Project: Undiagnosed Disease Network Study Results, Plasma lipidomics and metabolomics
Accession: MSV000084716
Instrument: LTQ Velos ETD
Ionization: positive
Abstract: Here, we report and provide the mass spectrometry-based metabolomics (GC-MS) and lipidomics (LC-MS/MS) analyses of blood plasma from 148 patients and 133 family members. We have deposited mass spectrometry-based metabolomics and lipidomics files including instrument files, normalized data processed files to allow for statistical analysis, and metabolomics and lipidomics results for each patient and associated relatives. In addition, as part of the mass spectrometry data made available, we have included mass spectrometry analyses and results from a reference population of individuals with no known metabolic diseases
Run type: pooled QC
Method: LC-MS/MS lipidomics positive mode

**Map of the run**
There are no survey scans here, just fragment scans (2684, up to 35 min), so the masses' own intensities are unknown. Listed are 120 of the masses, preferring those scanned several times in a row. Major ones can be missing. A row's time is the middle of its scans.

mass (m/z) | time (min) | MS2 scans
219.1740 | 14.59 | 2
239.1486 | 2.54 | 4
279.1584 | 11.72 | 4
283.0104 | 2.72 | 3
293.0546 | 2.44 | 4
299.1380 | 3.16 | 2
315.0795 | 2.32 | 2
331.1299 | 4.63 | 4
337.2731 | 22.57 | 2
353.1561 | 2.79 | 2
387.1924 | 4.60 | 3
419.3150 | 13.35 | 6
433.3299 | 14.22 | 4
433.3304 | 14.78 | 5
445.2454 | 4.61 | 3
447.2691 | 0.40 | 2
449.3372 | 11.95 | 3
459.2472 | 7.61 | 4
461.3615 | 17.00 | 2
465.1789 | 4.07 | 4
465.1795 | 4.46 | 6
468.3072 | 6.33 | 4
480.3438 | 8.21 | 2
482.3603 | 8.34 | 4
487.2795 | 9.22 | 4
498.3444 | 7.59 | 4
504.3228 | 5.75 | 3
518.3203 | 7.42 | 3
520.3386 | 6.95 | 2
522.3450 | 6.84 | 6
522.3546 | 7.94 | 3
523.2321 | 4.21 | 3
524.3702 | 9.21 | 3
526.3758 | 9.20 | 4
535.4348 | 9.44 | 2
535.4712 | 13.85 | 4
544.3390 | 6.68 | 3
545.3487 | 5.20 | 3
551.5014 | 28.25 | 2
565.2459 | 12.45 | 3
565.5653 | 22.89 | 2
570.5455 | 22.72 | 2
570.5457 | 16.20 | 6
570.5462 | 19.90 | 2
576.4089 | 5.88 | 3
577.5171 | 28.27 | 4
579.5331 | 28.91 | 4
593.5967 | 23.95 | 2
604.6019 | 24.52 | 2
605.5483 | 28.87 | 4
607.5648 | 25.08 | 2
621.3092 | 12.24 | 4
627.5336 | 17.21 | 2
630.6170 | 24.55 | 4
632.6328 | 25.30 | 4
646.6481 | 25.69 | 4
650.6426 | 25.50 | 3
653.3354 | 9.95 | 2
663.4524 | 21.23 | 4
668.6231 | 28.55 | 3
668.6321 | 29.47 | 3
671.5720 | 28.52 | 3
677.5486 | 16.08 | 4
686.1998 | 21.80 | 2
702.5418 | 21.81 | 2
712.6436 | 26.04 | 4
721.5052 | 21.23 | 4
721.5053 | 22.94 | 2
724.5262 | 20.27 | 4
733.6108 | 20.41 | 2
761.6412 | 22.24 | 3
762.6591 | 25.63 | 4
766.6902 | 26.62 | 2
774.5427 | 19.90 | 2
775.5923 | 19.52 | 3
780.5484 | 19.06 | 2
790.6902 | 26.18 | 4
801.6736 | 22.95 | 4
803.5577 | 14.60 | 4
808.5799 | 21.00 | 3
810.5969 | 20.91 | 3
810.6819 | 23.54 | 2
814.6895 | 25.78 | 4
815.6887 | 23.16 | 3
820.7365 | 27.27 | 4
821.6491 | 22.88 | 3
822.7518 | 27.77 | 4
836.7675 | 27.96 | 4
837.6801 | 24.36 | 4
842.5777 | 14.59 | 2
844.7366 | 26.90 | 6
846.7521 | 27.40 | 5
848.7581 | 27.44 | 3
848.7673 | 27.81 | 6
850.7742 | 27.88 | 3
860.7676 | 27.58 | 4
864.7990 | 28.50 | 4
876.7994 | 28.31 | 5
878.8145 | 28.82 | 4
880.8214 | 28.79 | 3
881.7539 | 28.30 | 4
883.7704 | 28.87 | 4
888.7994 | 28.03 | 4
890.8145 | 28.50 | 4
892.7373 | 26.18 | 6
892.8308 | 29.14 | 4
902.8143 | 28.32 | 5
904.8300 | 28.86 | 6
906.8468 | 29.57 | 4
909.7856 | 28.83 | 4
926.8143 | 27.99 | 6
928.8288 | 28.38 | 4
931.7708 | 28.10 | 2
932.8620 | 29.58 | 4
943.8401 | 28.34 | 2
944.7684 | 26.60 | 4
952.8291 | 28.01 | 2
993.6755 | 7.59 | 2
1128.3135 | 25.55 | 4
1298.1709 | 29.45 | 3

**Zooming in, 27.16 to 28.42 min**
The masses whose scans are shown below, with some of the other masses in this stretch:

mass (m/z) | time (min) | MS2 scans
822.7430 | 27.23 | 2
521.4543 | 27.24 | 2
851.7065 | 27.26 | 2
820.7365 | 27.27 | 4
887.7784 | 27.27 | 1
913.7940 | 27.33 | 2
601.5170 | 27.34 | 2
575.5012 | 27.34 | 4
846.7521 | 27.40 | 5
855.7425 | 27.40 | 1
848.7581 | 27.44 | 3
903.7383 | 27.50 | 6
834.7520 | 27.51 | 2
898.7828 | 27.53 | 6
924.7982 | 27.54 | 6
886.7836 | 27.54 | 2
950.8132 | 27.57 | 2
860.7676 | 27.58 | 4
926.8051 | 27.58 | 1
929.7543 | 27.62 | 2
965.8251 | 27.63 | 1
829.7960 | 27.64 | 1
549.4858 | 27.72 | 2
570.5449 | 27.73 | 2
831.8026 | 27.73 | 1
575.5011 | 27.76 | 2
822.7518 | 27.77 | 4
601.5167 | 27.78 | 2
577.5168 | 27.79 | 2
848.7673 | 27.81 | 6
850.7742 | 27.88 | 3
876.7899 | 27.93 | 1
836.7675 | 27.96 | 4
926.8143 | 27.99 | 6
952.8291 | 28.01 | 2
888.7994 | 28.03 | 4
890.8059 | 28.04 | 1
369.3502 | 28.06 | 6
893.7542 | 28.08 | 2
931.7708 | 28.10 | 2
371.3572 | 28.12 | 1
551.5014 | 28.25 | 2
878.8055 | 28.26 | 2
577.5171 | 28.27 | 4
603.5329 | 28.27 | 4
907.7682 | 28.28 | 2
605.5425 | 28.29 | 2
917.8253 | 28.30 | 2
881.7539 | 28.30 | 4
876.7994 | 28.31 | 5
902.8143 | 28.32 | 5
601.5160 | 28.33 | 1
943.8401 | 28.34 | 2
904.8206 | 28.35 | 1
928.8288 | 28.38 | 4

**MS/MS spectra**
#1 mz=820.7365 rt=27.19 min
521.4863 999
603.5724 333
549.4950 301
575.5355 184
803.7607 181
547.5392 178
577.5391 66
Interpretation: Ion formula C51H98NO6+; adduct and structure open. A better scan would help confirm this. Some main peaks are unassigned, so the spectrum may be mixed.

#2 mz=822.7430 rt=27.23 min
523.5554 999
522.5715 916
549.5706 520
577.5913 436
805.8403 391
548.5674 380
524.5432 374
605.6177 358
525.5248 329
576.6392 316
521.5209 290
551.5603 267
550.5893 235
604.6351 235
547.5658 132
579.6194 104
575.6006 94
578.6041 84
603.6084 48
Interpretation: Tentative composition C51H98NO6+. What was isolated is the M+2 isotope of that ion.

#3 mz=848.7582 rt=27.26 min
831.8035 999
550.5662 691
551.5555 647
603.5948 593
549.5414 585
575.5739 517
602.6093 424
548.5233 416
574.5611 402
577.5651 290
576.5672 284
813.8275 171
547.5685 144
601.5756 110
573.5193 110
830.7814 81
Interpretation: Tentative composition C53H100NO6+. What was isolated is the M+2 isotope of that ion.

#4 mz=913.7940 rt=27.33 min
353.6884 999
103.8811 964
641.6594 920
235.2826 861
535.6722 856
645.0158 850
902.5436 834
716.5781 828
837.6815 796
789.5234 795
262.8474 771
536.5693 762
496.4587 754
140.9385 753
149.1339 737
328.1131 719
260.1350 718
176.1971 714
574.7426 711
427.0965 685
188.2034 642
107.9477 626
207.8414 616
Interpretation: Tentative composition C57H105N2O6+. Another ion of the same compound would help confirm this.

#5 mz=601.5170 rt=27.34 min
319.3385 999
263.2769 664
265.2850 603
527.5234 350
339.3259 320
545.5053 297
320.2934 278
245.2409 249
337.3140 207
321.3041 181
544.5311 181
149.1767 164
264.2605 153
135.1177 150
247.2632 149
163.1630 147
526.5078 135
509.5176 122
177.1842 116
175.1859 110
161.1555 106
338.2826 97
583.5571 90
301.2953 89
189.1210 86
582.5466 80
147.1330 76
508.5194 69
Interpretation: Tentative composition C39H69O4+. A better scan would help confirm this.

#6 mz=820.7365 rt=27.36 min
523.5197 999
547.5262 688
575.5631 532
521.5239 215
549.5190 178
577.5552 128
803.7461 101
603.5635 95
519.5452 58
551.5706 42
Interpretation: Ion formula C51H98NO6+; adduct and structure open. A better scan would help confirm this.

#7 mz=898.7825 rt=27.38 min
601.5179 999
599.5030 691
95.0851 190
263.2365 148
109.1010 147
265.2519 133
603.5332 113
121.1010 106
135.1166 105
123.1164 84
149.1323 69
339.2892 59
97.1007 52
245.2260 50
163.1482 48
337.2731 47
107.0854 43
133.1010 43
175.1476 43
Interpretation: Lipid: TG 54:5 (C57H100O6, [M+NH4]+).
Peak formulas, by exact mass:
  603.5332 = C39H71O4+
  601.5179 = C39H69O4+
  599.5030 = C39H67O4+
  339.2892 = C21H39O3+
  337.2731 = C21H37O3+
  265.2519 = C18H33O+
  263.2365 = C18H31O+
  245.2260 = C18H29+
  175.1476 = C13H19+
  163.1482 = C12H19+
  149.1323 = C11H17+
  135.1166 = C10H15+
  133.1010 = C10H13+
  123.1164 = C9H15+
  121.1010 = C9H13+
  109.1010 = C8H13+
  107.0854 = C8H11+
  97.1007 = C7H13+
  95.0851 = C7H11+

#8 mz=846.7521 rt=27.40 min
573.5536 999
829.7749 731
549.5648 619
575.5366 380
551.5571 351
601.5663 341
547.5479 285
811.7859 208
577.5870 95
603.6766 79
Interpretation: Tentative composition C53H100NO6+.

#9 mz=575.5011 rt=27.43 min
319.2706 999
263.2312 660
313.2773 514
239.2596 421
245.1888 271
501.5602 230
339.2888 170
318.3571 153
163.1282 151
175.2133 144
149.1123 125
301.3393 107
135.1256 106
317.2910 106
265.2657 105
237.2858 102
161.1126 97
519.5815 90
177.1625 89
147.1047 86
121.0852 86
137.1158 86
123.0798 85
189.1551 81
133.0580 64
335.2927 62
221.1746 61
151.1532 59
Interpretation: Tentative composition C37H67O4+.

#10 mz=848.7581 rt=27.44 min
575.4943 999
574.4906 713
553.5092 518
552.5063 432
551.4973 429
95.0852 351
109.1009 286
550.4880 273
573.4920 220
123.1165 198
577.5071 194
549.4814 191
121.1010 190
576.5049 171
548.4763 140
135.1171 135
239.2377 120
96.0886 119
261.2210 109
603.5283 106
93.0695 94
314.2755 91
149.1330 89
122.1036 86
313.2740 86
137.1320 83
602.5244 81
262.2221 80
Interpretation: Ion formula C53H100NO6+; adduct and structure open. What was isolated is the M+2 isotope of that ion.

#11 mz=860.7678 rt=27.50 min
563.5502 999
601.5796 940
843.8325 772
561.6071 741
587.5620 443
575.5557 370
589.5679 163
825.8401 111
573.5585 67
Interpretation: Tentative composition C54H102NO6+.

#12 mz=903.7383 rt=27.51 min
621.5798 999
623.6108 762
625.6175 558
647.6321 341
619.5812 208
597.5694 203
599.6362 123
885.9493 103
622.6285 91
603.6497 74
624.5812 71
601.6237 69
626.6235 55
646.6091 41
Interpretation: Elutes with scan 7, and the two masses fit one molecule, C57H100O6, as [M+NH4]+ there and [M+Na]+ here. The ion is then C57H100NaO6+.
Peak formulas, by exact mass:
  619.5812 = C44H75O+
  601.6237 = C40H82NaO+

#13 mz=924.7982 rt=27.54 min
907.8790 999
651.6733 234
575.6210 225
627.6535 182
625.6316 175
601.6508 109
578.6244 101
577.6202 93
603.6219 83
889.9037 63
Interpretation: Tentative composition C59H106NO6+. A better scan would help confirm this.

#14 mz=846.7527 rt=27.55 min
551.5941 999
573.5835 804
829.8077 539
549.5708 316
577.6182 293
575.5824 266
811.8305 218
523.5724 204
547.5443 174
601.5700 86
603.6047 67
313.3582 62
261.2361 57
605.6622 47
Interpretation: Ion formula C53H100NO6+; adduct and structure open. A better scan would help confirm this.

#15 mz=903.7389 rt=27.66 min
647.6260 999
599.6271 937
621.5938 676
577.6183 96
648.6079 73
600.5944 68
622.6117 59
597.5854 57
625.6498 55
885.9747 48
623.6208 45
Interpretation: This mass peaks at the same time as that of scan 7, and together they fit one molecule, C57H100O6, as [M+NH4]+ there and [M+Na]+ here. That would make the ion C57H100NaO6+.

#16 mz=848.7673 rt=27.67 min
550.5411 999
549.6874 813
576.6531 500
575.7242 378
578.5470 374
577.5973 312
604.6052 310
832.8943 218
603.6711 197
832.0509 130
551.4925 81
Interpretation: Tentative composition C53H102NO6+.

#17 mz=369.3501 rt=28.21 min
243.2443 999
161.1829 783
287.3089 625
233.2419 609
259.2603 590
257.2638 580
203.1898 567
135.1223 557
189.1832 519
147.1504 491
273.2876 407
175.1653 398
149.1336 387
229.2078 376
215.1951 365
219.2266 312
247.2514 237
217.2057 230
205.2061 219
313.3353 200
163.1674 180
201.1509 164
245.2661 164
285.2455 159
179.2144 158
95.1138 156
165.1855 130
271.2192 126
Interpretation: Ion formula C27H45+; adduct and structure open. A better scan would help confirm this. Some main peaks are unassigned, so the spectrum may be mixed.

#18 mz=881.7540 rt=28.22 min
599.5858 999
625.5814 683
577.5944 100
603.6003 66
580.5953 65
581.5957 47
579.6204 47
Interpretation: Ion formula C55H102NaO6+; adduct and structure open. A better scan would help confirm this.

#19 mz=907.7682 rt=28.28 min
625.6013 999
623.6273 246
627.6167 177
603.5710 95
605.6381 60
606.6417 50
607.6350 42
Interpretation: Ion formula C57H104NaO6+; adduct and structure open. A better scan would help confirm this.

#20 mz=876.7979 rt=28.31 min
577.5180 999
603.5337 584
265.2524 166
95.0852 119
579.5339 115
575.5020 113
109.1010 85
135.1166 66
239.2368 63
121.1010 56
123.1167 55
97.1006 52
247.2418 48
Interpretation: Lipid: TG 52:2 (C55H102O6, [M+NH4]+).
Peak formulas, by exact mass:
  603.5337 = C39H71O4+
  579.5339 = C37H71O4+
  577.5180 = C37H69O4+
  575.5020 = C37H67O4+
  265.2524 = C18H33O+
  247.2418 = C18H31+
  239.2368 = C16H31O+
  135.1166 = C10H15+
  123.1167 = C9H15+
  121.1010 = C9H13+
  109.1010 = C8H13+
  97.1006 = C7H13+
  95.0852 = C7H11+

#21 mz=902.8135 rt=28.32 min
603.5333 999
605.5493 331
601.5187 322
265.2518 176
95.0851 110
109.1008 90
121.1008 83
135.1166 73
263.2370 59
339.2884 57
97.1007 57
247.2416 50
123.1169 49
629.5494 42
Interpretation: Lipid: TG 54:3 (C57H104O6, [M+NH4]+). Sum composition; the individual chains are not resolved.
Peak formulas, by exact mass:
  629.5494 = C41H73O4+
  605.5493 = C39H73O4+
  603.5333 = C39H71O4+
  601.5187 = C39H69O4+
  339.2884 = C21H39O3+
  265.2518 = C18H33O+
  263.2370 = C18H31O+
  247.2416 = C18H31+
  135.1166 = C10H15+
  123.1169 = C9H15+
  121.1008 = C9H13+
  109.1008 = C8H13+
  97.1007 = C7H13+
  95.0851 = C7H11+

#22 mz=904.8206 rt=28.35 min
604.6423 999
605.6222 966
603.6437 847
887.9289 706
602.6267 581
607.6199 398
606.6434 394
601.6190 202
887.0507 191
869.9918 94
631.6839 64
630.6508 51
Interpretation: Tentative composition C57H108NO6+. What was isolated is the M+2 isotope of that ion.

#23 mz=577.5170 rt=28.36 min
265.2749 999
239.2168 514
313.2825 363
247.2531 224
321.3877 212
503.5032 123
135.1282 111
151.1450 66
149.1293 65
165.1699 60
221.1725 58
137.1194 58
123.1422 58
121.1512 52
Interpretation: Ion formula C37H69O4+; adduct and structure open. A better scan would help confirm this.

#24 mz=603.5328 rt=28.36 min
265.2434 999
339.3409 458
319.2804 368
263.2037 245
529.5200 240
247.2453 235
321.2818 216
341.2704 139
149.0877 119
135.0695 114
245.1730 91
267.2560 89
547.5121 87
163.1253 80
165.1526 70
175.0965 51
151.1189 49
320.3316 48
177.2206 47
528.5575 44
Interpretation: Tentative composition C39H71O4+.

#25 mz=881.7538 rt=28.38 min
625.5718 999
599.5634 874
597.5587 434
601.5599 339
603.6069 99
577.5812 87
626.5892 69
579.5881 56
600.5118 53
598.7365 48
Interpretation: Comes out with scan 20, and the two masses fit one molecule, C55H102O6, as [M+NH4]+ there and [M+Na]+ here. So this ion is probably C55H102NaO6+.

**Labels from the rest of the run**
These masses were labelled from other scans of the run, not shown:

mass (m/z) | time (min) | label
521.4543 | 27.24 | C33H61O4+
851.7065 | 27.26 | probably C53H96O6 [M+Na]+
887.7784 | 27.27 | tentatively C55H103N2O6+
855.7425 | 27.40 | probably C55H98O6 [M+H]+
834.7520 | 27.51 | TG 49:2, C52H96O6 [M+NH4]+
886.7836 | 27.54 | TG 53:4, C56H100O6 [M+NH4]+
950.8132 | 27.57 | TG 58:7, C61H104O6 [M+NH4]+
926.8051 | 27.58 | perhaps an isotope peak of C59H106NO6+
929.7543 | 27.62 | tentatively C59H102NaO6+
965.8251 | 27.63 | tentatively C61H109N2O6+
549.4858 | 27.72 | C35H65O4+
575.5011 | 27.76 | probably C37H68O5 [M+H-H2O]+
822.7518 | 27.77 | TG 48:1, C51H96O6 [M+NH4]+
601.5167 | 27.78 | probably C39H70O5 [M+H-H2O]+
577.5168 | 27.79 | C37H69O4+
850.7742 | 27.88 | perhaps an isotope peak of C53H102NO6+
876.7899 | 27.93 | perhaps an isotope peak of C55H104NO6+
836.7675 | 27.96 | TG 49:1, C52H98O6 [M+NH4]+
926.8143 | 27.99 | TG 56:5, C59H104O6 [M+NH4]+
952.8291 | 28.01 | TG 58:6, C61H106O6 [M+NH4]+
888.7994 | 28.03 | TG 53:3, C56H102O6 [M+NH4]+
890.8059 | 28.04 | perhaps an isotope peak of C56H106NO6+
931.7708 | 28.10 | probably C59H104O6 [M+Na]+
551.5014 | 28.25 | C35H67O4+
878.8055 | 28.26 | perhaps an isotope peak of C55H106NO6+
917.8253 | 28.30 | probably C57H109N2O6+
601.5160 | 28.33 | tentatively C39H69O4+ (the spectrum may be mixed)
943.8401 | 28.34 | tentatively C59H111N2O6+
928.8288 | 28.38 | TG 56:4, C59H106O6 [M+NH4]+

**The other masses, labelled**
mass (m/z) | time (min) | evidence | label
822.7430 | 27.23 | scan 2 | perhaps an isotope peak of C51H98NO6+
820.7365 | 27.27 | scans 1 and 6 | probably C51H98NO6+ (the spectrum may be mixed)
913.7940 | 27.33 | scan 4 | tentatively C57H105N2O6+
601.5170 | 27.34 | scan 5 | tentatively C39H69O4+
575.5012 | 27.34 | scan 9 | tentatively C37H67O4+
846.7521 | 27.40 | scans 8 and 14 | tentatively C53H100NO6+
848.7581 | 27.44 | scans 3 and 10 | perhaps an isotope peak of C53H100NO6+
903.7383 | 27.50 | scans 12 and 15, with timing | probably [M+Na]+ of the molecule that gives 898.7828 (TG 54:5)
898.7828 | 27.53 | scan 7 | TG 54:5, C57H100O6 [M+NH4]+
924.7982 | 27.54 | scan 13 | tentatively C59H106NO6+
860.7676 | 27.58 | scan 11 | tentatively C54H102NO6+
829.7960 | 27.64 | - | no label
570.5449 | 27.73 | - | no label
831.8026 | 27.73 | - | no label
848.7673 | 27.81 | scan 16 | tentatively C53H102NO6+
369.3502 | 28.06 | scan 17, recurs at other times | probably C27H45+ (the spectrum may be mixed) (perhaps background, or a peak's tail)
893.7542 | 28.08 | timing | probably [M+Na]+ of the molecule that gives 888.7994 (TG 53:3)
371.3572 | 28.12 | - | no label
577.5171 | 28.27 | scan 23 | probably C37H69O4+
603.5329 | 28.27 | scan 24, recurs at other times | tentatively C39H71O4+ (perhaps background, or a peak's tail)
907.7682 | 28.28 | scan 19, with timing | probably [M+Na]+ of the molecule that gives 902.8143 (TG 54:3)
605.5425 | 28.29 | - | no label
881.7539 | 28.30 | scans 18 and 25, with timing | probably [M+Na]+ of the molecule that gives 876.7994 (TG 52:2)
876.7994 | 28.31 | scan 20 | TG 52:2, C55H102O6 [M+NH4]+
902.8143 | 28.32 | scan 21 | TG 54:3, C57H104O6 [M+NH4]+
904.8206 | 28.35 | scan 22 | perhaps an isotope peak of C57H108NO6+

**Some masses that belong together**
- At 27.53 min, 2 masses probably come from one molecule, TG 54:5 (C57H100O6): 898.7828 [M+NH4]+ and 903.7383 [M+Na]+.
- At 28.03 min, 2 masses probably come from one molecule, TG 53:3 (C56H102O6): 888.7994 [M+NH4]+ and 893.7542 [M+Na]+.
- At 28.31 min, 2 masses probably come from one molecule, TG 52:2 (C55H102O6): 876.7994 [M+NH4]+ and 881.7539 [M+Na]+.
- At 28.32 min, 2 masses probably come from one molecule, TG 54:3 (C57H104O6): 902.8143 [M+NH4]+ and 907.7682 [M+Na]+.